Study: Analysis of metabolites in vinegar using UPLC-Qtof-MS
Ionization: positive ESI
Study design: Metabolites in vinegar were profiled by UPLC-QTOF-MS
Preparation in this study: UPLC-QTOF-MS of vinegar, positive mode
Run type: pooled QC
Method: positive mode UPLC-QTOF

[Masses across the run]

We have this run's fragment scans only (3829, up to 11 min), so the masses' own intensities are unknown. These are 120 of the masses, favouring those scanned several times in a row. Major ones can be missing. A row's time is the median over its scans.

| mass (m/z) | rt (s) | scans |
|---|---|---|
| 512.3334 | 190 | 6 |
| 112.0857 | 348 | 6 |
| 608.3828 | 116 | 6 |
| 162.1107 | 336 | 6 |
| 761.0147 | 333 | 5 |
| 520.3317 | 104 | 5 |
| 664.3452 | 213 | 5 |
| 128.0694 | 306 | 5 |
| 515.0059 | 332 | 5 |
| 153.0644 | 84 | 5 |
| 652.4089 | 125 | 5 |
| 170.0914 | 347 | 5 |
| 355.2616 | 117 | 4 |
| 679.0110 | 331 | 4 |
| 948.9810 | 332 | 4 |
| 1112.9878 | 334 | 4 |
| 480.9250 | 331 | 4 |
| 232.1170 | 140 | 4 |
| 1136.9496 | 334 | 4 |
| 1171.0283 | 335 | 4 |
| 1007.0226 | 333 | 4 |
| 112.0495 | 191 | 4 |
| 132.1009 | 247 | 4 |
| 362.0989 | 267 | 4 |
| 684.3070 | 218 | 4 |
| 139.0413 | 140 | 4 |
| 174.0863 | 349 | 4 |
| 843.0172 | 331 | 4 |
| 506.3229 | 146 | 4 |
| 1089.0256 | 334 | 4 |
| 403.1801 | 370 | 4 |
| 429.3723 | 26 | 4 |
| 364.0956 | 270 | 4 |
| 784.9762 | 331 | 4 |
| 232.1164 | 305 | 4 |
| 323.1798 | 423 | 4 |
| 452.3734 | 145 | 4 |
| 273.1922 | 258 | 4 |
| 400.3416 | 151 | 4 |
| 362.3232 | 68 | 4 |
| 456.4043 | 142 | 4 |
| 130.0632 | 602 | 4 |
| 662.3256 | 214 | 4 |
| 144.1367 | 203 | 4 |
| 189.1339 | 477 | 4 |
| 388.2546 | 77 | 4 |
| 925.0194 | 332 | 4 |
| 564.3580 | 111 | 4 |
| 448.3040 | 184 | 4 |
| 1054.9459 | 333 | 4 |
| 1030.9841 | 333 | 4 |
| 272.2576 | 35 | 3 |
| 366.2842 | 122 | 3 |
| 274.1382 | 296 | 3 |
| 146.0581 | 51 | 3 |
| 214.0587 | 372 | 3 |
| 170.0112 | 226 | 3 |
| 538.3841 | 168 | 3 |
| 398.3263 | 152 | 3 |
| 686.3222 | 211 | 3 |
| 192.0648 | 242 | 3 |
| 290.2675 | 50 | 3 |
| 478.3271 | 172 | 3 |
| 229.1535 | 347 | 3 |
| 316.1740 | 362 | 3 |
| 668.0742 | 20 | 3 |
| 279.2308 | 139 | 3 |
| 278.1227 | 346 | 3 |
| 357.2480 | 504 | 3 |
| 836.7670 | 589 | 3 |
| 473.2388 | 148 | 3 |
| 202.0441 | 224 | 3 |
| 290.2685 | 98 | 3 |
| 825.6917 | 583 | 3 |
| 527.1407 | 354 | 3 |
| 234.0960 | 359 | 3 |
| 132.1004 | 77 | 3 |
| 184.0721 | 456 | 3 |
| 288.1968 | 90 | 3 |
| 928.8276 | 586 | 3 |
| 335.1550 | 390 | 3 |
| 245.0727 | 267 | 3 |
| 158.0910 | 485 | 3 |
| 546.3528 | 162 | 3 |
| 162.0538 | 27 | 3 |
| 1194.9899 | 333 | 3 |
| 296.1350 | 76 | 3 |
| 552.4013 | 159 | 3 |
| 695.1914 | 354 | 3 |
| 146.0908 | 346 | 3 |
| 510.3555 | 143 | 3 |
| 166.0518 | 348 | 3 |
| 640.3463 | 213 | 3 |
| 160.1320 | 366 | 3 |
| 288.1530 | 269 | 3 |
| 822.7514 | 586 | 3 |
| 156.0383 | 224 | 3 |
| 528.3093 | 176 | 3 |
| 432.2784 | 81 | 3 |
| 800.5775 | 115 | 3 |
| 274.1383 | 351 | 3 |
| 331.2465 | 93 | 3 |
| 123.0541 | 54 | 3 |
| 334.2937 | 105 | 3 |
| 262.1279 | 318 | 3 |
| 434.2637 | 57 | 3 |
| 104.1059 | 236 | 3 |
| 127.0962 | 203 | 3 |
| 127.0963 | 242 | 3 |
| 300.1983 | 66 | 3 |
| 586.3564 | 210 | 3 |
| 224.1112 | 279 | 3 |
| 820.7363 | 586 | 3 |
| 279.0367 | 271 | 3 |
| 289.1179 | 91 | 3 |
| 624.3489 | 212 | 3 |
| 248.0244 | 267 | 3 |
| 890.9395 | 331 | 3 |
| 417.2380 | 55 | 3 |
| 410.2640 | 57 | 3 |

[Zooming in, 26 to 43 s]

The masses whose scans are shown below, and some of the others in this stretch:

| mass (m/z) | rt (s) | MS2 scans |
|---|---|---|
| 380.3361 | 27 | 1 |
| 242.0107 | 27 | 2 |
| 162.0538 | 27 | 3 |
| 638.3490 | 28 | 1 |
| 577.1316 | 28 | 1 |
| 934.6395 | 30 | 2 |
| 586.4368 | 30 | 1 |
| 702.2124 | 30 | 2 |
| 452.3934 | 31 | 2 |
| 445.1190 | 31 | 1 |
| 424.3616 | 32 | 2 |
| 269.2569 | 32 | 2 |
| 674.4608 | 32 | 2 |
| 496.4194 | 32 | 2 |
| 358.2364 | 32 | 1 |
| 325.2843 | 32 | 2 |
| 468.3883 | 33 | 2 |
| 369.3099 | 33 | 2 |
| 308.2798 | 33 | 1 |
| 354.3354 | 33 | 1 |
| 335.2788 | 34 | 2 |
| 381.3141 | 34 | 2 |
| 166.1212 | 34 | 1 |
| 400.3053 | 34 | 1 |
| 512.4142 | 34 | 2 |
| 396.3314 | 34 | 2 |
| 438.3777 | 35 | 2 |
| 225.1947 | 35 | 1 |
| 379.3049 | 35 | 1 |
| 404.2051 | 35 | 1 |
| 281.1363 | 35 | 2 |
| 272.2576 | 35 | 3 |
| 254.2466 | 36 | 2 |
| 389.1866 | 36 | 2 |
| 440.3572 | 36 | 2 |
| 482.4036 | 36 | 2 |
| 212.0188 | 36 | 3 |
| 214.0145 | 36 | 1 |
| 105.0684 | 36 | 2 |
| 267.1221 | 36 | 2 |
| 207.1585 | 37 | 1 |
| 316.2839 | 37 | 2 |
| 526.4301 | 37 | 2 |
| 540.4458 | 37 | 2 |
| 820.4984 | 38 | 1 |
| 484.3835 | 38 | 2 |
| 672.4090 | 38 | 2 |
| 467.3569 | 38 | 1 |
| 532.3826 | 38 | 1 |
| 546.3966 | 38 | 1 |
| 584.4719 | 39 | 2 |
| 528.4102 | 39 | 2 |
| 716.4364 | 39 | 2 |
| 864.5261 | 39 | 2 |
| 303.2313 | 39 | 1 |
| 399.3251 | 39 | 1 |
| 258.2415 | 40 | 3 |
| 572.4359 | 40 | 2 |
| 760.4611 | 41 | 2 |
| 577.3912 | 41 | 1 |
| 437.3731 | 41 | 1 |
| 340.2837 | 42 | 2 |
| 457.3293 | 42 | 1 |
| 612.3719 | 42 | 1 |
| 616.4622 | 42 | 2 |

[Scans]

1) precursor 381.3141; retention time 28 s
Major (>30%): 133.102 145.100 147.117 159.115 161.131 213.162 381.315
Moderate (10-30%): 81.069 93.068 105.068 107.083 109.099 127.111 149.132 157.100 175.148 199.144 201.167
Ion formula C27H41O+; adduct and structure open. (p = 1.00). Likely class: Steroids and steroid derivatives.
Annotated peaks:
- 381.315 = C27H41O+ precursor
- 213.162 = C16H21+
- 175.148 = C13H19+
- 161.131 = C12H17+
- 159.115 = C12H15+
- 157.100 = C12H13+
- 149.132 = C11H17+
- 147.117 = C11H15+
- 145.100 = C11H13+
- 133.102 = C10H13+
- 127.111 = C8H15O+
- 107.083 = C8H11+
- 105.068 = C8H9+
- 93.068 = C7H9+
- 81.069 = C6H9+

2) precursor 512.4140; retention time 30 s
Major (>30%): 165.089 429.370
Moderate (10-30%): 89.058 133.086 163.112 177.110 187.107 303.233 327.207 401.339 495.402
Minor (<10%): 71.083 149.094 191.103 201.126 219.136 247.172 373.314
Ion formula C26H58NO8+; adduct and structure open. This scan alone may not settle the call.

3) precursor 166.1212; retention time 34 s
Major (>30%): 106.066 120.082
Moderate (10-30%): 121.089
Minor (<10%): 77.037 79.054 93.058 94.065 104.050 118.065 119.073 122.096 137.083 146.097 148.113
Ion formula C10H16NO+; adduct and structure open. (p = 1.00).
Annotated peaks:
- 122.096 = C8H12N+
- 120.082 = C8H10N+
- 118.065 = C8H8N+
- 106.066 = C7H8N+
- 94.065 = C6H8N+
- 77.037 = C6H5+

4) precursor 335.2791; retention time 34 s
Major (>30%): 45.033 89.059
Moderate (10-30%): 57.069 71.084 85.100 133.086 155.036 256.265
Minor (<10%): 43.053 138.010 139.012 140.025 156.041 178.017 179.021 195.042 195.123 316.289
Ion formula probably C18H39O5+. (p = 0.56).
Annotated peaks:
- 195.123 = C8H19O5+
- 85.100 = C6H13+
- 71.084 = C5H11+
- 57.069 = C4H9+
- 45.033 = C2H5O+
- 43.053 = C3H7+
Ranked candidates for C18H38O5 [M+H]+:
- 2-[2-[2-(2-decoxyethoxy)ethoxy]ethoxy]ethanol, CCCCCCCCCCOCCOCCOCCOCCO, p=0.43
- not listed, p=0.57

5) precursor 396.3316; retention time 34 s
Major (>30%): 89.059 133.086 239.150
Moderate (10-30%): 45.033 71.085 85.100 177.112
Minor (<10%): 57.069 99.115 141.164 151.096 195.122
Tentatively 2-[2-[2-[2-(2-decoxyethoxy)ethoxy]ethoxy]ethoxy]ethanol, CCCCCCCCCCOCCOCCOCCOCCOCCO or a related isomer (C20H42O6, [M+NH4]+). (p = 0.55). Likely class: Organooxygen compounds.
Annotated peaks:
- 239.150 = C10H23O6+
- 195.122 = C8H19O5+
- 177.112 = C8H17O4+
- 151.096 = C6H15O4+
- 133.086 = C6H13O3+
- 89.059 = C4H9O2+
- 85.100 = C6H13+
- 71.085 = C5H11+
- 57.069 = C4H9+
- 45.033 = C2H5O+

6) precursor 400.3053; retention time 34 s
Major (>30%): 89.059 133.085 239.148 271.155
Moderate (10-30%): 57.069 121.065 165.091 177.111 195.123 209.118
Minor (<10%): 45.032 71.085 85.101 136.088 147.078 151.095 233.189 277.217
Formula only (level 4): ion C22H42NO5+; adduct uncertain.
Annotated peaks:
- 271.155 = C14H23O5+
- 209.118 = C12H17O3+
- 195.123 = C8H19O5+
- 165.091 = C10H13O2+
- 151.095 = C6H15O4+
- 147.078 = C10H11O+
- 121.065 = C8H9O+
- 85.101 = C6H13+
- 71.085 = C5H11+
- 57.069 = C4H9+
- 45.032 = C2H5O+

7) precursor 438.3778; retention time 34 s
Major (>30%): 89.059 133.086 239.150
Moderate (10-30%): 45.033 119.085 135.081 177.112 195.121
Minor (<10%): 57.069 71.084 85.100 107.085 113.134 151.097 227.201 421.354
Ion C23H52NO6+, likely [M+NH4]+ of C23H48O6; structure open. (p = 0.95). Likely class: Organooxygen compounds.
Annotated peaks:
- 195.121 = C8H19O5+
- 151.097 = C6H15O4+
- 135.081 = C9H11O+
- 119.085 = C9H11+
- 85.100 = C6H13+
- 71.084 = C5H11+
- 45.033 = C2H5O+

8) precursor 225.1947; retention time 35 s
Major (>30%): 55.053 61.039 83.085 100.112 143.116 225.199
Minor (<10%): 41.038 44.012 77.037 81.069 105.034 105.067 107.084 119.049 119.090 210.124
Dicyclohexylurea, C13H24N2O, [M+H]+, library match (level 2). SMILES O=C(NC1CCCCC1)NC1CCCCC1.
Annotated peaks:
- 143.116 = C7H15N2O+
- 100.112 = C6H14N+
- 83.085 = C6H11+
- 55.053 = C4H7+
- 44.012 = CH2NO+

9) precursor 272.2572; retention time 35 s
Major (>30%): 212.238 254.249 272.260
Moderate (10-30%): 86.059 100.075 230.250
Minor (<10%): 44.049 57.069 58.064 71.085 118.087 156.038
[M+H]+ of C16H33NO2; probably N-dodecyl-N-(2-hydroxyethyl)acetamide, CCCCCCCCCCCCN(CCO)C(C)=O or a near isomer. (p = 0.70).
Annotated peaks:
- 272.260 = C16H34NO2+ precursor
- 254.249 = C16H32NO+
- 230.250 = C14H32NO+
- 212.238 = C14H30N+
- 118.087 = C5H12NO2+
- 100.075 = C5H10NO+
- 86.059 = C4H8NO+
- 58.064 = C3H8N+
- 57.069 = C4H9+
- 44.049 = C2H6N+

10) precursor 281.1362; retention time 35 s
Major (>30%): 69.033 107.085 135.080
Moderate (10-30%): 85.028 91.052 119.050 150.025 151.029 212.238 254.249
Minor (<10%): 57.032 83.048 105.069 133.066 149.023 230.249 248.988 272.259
Ion formula C15H21O5+; adduct and structure open. (p = 1.00).
Annotated peaks:
- 149.023 = C8H5O3+
- 135.080 = C9H11O+
- 119.050 = C8H7O+
- 107.085 = C8H11+
- 105.069 = C8H9+
- 91.052 = C7H7+
- 85.028 = C4H5O2+
- 83.048 = C5H7O+
- 69.033 = C4H5O+
- 57.032 = C3H5O+
Ranked candidates for C15H22O6 [M+H-H2O]+:
- Cc1ccc(C2OC(CO)C(O)C(C(O)CO)O2)cc1C, p=0.27
- Cc1ccc(C2OCC(O)C(C(O)C(O)CO)O2)cc1C, p=0.09
- Cc1ccc(C2OCC(O)C(C(O)C(O)CO)O2)c(C)c1, p=0.07
- not listed, p=0.57

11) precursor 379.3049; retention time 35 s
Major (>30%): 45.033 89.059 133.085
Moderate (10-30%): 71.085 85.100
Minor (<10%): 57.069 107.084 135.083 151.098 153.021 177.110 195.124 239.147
Appears at about the same time as scan 5, and the two masses fit one molecule, C20H42O6, as [M+NH4]+ there and [M+H]+ here. Tentatively 2-[2-[2-[2-(2-decoxyethoxy)ethoxy]ethoxy]ethoxy]ethanol, CCCCCCCCCCOCCOCCOCCOCCOCCO or a related isomer (C20H42O6, [M+H]+). (p = 0.60). Likely class: Organooxygen compounds.
Annotated peaks:
- 239.147 = C10H23O6+
- 195.124 = C8H19O5+
- 177.110 = C8H17O4+
- 133.085 = C6H13O3+
- 107.084 = C8H11+
- 89.059 = C4H9O2+
- 85.100 = C6H13+
- 71.085 = C5H11+
- 57.069 = C4H9+
- 45.033 = C2H5O+

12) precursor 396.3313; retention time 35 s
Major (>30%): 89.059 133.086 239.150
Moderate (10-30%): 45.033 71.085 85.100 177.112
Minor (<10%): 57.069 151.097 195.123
Tentatively 2-[2-[2-[2-(2-decoxyethoxy)ethoxy]ethoxy]ethoxy]ethanol, CCCCCCCCCCOCCOCCOCCOCCOCCO or a related isomer (C20H42O6, [M+NH4]+). (p = 0.51). Likely class: Organooxygen compounds.
Annotated peaks:
- 239.150 = C10H23O6+
- 195.123 = C8H19O5+
- 177.112 = C8H17O4+
- 151.097 = C6H15O4+
- 133.086 = C6H13O3+
- 89.059 = C4H9O2+
- 85.100 = C6H13+
- 71.085 = C5H11+
- 57.069 = C4H9+
- 45.033 = C2H5O+

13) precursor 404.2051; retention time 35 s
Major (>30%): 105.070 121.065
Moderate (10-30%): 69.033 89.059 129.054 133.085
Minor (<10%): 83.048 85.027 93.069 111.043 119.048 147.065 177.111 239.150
Ion C22H30NO6+, likely [M+NH4]+ of C22H26O6; structure open. (p = 0.96).
Annotated peaks:
- 147.065 = C6H11O4+
- 129.054 = C6H9O3+
- 121.065 = C8H9O+
- 111.043 = C6H7O2+
- 105.070 = C8H9+
- 93.069 = C7H9+
- 69.033 = C4H5O+
Ranked candidates for C22H26O6 [M+NH4]+:
- Cc1ccc(C2OC3COC(c4ccc(C)cc4)OC3C(C(O)CO)O2)cc1, p=0.47
- Cc1ccc(C2OCC(C(O)C(O)C3COC(c4ccc(C)cc4)O3)O2)cc1, p=0.09
- Cc1ccccc1C1OC2COC(c3ccccc3C)OC2C(C(O)CO)O1, p=0.04
- Cc1ccc(C2OCC(C3OC(c4ccc(C)cc4)OC3C(O)CO)O2)cc1, p=0.03
- not listed, p=0.37

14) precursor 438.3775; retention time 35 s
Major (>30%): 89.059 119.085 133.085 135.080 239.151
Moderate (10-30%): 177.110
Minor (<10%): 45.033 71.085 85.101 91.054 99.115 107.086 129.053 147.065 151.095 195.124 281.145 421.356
Ion C23H52NO6+, likely [M+NH4]+ of C23H48O6; structure open. (p = 0.93). Likely class: Organooxygen compounds. This scan alone may not settle the call.
Annotated peaks:
- 135.080 = C9H11O+
- 119.085 = C9H11+
- 107.086 = C8H11+
- 71.085 = C5H11+
- 45.033 = C2H5O+
Ranked candidates for C23H48O6 [M+NH4]+:
- 2-[2-[2-[2-(2-tridecoxyethoxy)ethoxy]ethoxy]ethoxy]ethanol, CCCCCCCCCCCCCOCCOCCOCCOCCOCCO, p=0.27
- not listed, p=0.73

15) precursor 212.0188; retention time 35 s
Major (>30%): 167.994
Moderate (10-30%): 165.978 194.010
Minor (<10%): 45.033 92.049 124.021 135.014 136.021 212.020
Likely 2-(1,3-benzothiazol-2-ylsulfanyl)ethanol, OCCSc1nc2ccccc2s1 (C9H9NOS2, [M+H]+). (p = 0.73). Likely class: Benzothiazoles.
Annotated peaks:
- 212.020 = C9H10NOS2+ precursor
- 194.010 = C9H8NS2+
- 167.994 = C7H6NS2+
- 165.978 = C7H4NS2+
- 136.021 = C7H6NS+
Ranked candidates for C9H9NOS2 [M+H]+:
- 2-(1,3-benzothiazol-2-ylsulfanyl)ethanol, OCCSc1nc2ccccc2s1, p=0.73
- 1-(1,3-benzothiazol-2-ylsulfanyl)ethanol, CC(O)Sc1nc2ccccc2s1, p=0.03
- 2-(2,1-benzothiazol-3-ylsulfanyl)ethanol, OCCSc1snc2ccccc12, p=0.03
- not listed, p=0.21

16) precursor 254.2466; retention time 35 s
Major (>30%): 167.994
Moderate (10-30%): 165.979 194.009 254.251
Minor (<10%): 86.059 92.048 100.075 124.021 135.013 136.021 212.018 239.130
Ion formula C16H32NO+; adduct and structure open. Another ion of the same compound would help confirm this. Much of the strong signal is not assigned to this ion.

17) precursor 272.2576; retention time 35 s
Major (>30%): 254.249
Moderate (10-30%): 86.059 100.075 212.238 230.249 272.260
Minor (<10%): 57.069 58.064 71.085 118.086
Ion formula C16H34NO2+; adduct and structure open. (p = 1.00).
Annotated peaks:
- 272.260 = C16H34NO2+ precursor
- 254.249 = C16H32NO+
- 230.249 = C14H32NO+
- 212.238 = C14H30N+
- 100.075 = C5H10NO+
- 86.059 = C4H8NO+

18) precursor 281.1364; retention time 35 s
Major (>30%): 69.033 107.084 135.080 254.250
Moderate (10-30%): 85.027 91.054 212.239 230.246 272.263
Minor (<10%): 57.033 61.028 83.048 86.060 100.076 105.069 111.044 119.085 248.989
Ion formula probably C15H21O5+. (p = 0.79).
Annotated peaks:
- 135.080 = C9H11O+
- 119.085 = C9H11+
- 111.044 = C6H7O2+
- 107.084 = C8H11+
- 91.054 = C7H7+
- 85.027 = C4H5O2+
- 83.048 = C5H7O+
- 69.033 = C4H5O+
- 61.028 = C2H5O2+
- 57.033 = C3H5O+

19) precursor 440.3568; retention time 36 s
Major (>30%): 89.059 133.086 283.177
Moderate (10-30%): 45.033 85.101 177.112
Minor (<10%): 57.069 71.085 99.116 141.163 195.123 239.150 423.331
Tentatively CCCCCCCCCCOCCOCCOCCOCCOCCOCCO or a related isomer (C22H46O7, [M+NH4]+). (p = 0.50). Likely class: Organooxygen compounds.
Annotated peaks:
- 283.177 = C12H27O7+
- 195.123 = C8H19O5+
- 177.112 = C8H17O4+
- 141.163 = C10H21+
- 133.086 = C6H13O3+
- 89.059 = C4H9O2+
- 85.101 = C6H13+
- 71.085 = C5H11+
- 57.069 = C4H9+
- 45.033 = C2H5O+
Ranked candidates for C22H46O7 [M+NH4]+:
- CCCCCCCCCCOCCOCCOCCOCCOCCOCCO, p=0.42
- CCCCCCCCC(C)OCCOCCOCCOCCOCCOCCO (in silico), p=0.05
- CCCCCC(CCC)COCCOCCOCCOCCOCCOCCO, p=0.05
- not listed, p=0.48

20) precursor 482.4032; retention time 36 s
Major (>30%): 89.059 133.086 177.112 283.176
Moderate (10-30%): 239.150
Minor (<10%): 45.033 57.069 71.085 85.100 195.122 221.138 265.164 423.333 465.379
Ion C25H56NO7+, likely [M+NH4]+ of C25H52O7; structure open. (p = 0.81).
Annotated peaks:
- 283.176 = C12H27O7+
- 239.150 = C10H23O6+
- 195.122 = C8H19O5+
- 85.100 = C6H13+
- 71.085 = C5H11+
- 45.033 = C2H5O+
Ranked candidates for C25H52O7 [M+NH4]+:
- CCCCCCCCCCCCCOCCOCCOCCOCCOCCOCCO, p=0.13
- CCCCCCCCCCCC(C)OCCOCCOCCOCCOCCOCCO (in silico), p=0.07
- not listed, p=0.80

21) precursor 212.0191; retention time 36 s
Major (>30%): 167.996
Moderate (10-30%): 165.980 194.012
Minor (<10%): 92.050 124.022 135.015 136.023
Tentative formulas, best first: C6H6ClF3N3+, score 0.58; C5H10NO6S+, score 0.37. If right, neutral C6H5ClF3N3, [M+H]+. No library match.

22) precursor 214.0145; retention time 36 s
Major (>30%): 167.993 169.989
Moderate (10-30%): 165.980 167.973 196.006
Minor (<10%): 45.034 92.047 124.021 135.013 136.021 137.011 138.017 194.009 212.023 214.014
Ion formula probably C9H10NOS2+. The selected precursor is its M+2 isotope peak.

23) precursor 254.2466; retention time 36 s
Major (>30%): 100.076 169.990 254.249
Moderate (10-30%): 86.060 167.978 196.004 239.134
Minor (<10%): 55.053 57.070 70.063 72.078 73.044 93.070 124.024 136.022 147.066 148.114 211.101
Ion formula C16H32NO+; adduct and structure open. Another ion of the same compound would help confirm this.

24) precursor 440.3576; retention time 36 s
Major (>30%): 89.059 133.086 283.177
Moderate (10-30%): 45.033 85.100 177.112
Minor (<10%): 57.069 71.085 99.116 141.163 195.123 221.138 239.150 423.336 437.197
Ion C22H50NO7+, likely [M+NH4]+ of C22H46O7; structure open. (p = 0.96). Likely class: Organooxygen compounds.
Annotated peaks:
- 283.177 = C12H27O7+
- 195.123 = C8H19O5+
- 177.112 = C8H17O4+
- 141.163 = C10H21+
- 133.086 = C6H13O3+
- 89.059 = C4H9O2+
- 85.100 = C6H13+
- 71.085 = C5H11+
- 57.069 = C4H9+
- 45.033 = C2H5O+
Ranked candidates for C22H46O7 [M+NH4]+:
- CCCCCCCCC(C)OCCOCCOCCOCCOCCOCCO (in silico), p=0.10
- CCCCCC(CCCC)OCCOCCOCCOCCOCCOCCO, p=0.08
- CCCCCCC(CCC)OCCOCCOCCOCCOCCOCCO, p=0.06
- CCCCCCCCCCOCCOCCOCCOCCOCCOCCO, p=0.04
- CCCCCCCC(CC)OCCOCCOCCOCCOCCOCCO (in silico), p=0.04
- not listed, p=0.68

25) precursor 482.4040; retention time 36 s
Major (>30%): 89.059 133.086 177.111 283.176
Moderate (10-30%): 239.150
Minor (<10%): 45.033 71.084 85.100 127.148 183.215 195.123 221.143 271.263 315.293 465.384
Ion C25H56NO7+, likely [M+NH4]+ of C25H52O7; structure open. (p = 0.97). Likely class: Organooxygen compounds.
Annotated peaks:
- 283.176 = C12H27O7+
- 195.123 = C8H19O5+
- 85.100 = C6H13+
- 71.084 = C5H11+
- 45.033 = C2H5O+
Ranked candidates for C25H52O7 [M+NH4]+:
- CCCCCCCCCCCCCOCCOCCOCCOCCOCCOCCO, p=0.50
- not listed, p=0.50

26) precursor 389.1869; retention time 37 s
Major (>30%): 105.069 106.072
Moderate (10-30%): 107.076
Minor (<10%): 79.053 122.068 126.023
Tentative formulas, best first: C21H29N2O3S+, score 0.25. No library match.

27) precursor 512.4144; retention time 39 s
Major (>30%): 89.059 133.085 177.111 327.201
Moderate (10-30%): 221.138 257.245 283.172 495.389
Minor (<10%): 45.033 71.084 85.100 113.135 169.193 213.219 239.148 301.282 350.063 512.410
Tentatively Dodecylheptaglycol, CCCCCCCCCCCCOCCOCCOCCOCCOCCOCCOCCO or a related isomer (C26H54O8, [M+NH4]+). (p = 0.68). Likely class: Organooxygen compounds.
Annotated peaks:
- 512.410 = C26H58NO8+ precursor
- 495.389 = C26H55O8+
- 327.201 = C14H31O8+
- 283.172 = C12H27O7+
- 257.245 = C16H33O2+
- 239.148 = C10H23O6+
- 221.138 = C10H21O5+
- 213.219 = C14H29O+
- 177.111 = C8H17O4+
- 169.193 = C12H25+
- 133.085 = C6H13O3+
- 89.059 = C4H9O2+
- 85.100 = C6H13+
- 71.084 = C5H11+
- 45.033 = C2H5O+

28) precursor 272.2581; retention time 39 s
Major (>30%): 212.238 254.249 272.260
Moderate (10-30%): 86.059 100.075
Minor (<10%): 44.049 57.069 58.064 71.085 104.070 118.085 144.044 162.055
Ion formula C16H34NO2+; adduct and structure open. (p = 1.00).
Annotated peaks:
- 272.260 = C16H34NO2+ precursor
- 254.249 = C16H32NO+
- 212.238 = C14H30N+
- 118.085 = C5H12NO2+
- 100.075 = C5H10NO+
- 86.059 = C4H8NO+
- 71.085 = C5H11+
- 58.064 = C3H8N+
- 57.069 = C4H9+

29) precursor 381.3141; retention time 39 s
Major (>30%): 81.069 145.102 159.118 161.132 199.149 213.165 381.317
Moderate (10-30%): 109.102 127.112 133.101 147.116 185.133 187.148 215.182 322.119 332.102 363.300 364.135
Ion formula C27H41O+; adduct and structure open. Another ion of the same compound would help confirm this. (p = 0.95).
Annotated peaks:
- 381.317 = C27H41O+ precursor
- 363.300 = C27H39+
- 213.165 = C16H21+
- 199.149 = C15H19+
- 187.148 = C14H19+
- 185.133 = C14H17+
- 161.132 = C12H17+
- 147.116 = C11H15+
- 145.102 = C11H13+
- 133.101 = C10H13+
- 127.112 = C8H15O+
- 109.102 = C8H13+
- 81.069 = C6H9+

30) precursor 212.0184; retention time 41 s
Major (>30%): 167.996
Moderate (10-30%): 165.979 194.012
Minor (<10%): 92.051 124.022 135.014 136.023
Ion formula C9H10NOS2+; adduct and structure open. Much of the strong signal is not assigned to this ion.

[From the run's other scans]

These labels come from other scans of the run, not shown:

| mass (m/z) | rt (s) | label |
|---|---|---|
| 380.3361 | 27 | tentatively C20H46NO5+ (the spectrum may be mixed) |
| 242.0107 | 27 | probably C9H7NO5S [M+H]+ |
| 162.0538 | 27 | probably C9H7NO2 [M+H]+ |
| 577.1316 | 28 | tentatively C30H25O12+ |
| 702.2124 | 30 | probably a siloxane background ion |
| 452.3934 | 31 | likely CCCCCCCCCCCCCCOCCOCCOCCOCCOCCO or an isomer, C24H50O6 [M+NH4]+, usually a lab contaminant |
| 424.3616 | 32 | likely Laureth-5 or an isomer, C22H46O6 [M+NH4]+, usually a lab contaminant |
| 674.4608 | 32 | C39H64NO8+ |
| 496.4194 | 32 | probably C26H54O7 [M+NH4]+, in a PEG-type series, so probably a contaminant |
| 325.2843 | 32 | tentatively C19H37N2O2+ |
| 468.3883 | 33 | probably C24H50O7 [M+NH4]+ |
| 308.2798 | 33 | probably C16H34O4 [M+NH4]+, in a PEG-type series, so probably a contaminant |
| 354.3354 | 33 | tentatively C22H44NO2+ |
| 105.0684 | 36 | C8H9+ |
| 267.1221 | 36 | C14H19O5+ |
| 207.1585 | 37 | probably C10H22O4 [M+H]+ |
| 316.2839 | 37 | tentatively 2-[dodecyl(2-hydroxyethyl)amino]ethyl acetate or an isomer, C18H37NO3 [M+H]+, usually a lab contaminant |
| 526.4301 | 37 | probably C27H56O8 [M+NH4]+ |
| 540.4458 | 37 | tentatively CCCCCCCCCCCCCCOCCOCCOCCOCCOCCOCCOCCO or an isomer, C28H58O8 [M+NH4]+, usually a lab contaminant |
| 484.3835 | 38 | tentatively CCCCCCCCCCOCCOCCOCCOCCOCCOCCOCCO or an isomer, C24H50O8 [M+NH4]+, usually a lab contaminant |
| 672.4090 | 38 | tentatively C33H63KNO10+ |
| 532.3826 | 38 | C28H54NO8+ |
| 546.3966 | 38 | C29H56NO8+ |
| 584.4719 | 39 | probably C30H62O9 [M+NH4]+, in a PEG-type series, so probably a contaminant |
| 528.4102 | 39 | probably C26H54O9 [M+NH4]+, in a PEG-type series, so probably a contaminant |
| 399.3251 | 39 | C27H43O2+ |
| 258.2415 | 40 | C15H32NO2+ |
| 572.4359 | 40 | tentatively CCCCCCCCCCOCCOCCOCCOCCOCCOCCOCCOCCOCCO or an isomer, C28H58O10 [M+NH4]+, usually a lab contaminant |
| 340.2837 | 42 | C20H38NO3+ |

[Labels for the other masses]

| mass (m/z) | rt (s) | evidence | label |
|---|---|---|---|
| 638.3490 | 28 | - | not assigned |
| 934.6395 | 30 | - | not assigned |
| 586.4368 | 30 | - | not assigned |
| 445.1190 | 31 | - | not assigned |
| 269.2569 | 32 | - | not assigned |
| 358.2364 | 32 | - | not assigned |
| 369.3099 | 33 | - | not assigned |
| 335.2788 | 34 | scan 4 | tentatively C18H39O5+ |
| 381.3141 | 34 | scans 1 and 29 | C27H41O+ |
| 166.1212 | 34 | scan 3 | C10H16NO+ |
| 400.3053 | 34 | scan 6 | C22H42NO5+ |
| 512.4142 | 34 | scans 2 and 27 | tentatively Dodecylheptaglycol or an isomer, C26H54O8 [M+NH4]+, usually a lab contaminant |
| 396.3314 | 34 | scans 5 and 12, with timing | probably [M+NH4]+ of the molecule that gives 379.3049 (C20H42O6), usually a lab contaminant |
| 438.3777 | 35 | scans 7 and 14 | probably C23H48O6 [M+NH4]+ |
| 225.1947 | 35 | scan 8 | putatively Dicyclohexylurea, C13H24N2O [M+H]+, usually a lab contaminant |
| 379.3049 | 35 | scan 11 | tentatively 2-[2-[2-[2-(2-decoxyethoxy)ethoxy]ethoxy]ethoxy]ethanol or an isomer, C20H42O6 [M+H]+, usually a lab contaminant |
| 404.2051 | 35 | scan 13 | probably C22H26O6 [M+NH4]+ |
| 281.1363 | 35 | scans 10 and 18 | C15H21O5+ |
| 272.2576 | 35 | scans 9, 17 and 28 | likely N-dodecyl-N-(2-hydroxyethyl)acetamide or an isomer, C16H33NO2 [M+H]+, usually a lab contaminant |
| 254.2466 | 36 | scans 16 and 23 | probably C16H32NO+ (the spectrum may be mixed) |
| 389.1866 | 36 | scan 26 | not assigned |
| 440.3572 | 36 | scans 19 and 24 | tentatively CCCCCCCCCCOCCOCCOCCOCCOCCOCCO or an isomer, C22H46O7 [M+NH4]+, usually a lab contaminant |
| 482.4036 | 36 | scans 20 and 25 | probably C25H52O7 [M+NH4]+ |
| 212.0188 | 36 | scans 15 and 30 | likely 2-(1,3-benzothiazol-2-ylsulfanyl)ethanol, C9H9NOS2 [M+H]+, usually a lab contaminant |
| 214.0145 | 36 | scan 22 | perhaps an isotope peak of C9H10NOS2+ |
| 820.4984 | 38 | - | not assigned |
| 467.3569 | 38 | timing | probably [M+H]+ of the molecule that gives 484.3835 (tentatively CCCCCCCCCCOCCOCCOCCOCCOCCOCCOCCO or an isomer), usually a lab contaminant |
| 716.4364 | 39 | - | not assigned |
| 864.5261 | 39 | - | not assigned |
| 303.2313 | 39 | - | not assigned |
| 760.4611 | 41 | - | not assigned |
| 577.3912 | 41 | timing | probably [M+Na]+ of the molecule that gives 572.4359 (tentatively CCCCCCCCCCOCCOCCOCCOCCOCCOCCOCCOCCOCCO or an isomer), usually a lab contaminant |
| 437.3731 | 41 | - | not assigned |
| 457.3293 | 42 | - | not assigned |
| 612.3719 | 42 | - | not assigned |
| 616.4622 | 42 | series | probably an ethoxylated polymer, one of a series with steps of C2H4O |

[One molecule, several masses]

- At 35 s, 2 masses probably come from one molecule, tentatively 2-[2-[2-[2-(2-decoxyethoxy)ethoxy]ethoxy]ethoxy]ethanol or an isomer (C20H42O6), usually a lab contaminant: 379.3049 [M+H]+ and 396.3314 [M+NH4]+.
- At 38 s, 2 masses probably come from one molecule, tentatively CCCCCCCCCCOCCOCCOCCOCCOCCOCCOCCO or an isomer (C24H50O8), usually a lab contaminant: 484.3835 [M+NH4]+ and 467.3569 [M+H]+.
- At 40 s, 2 masses probably come from one molecule, tentatively CCCCCCCCCCOCCOCCOCCOCCOCCOCCOCCOCCOCCO or an isomer (C28H58O10), usually a lab contaminant: 572.4359 [M+NH4]+ and 577.3912 [M+Na]+.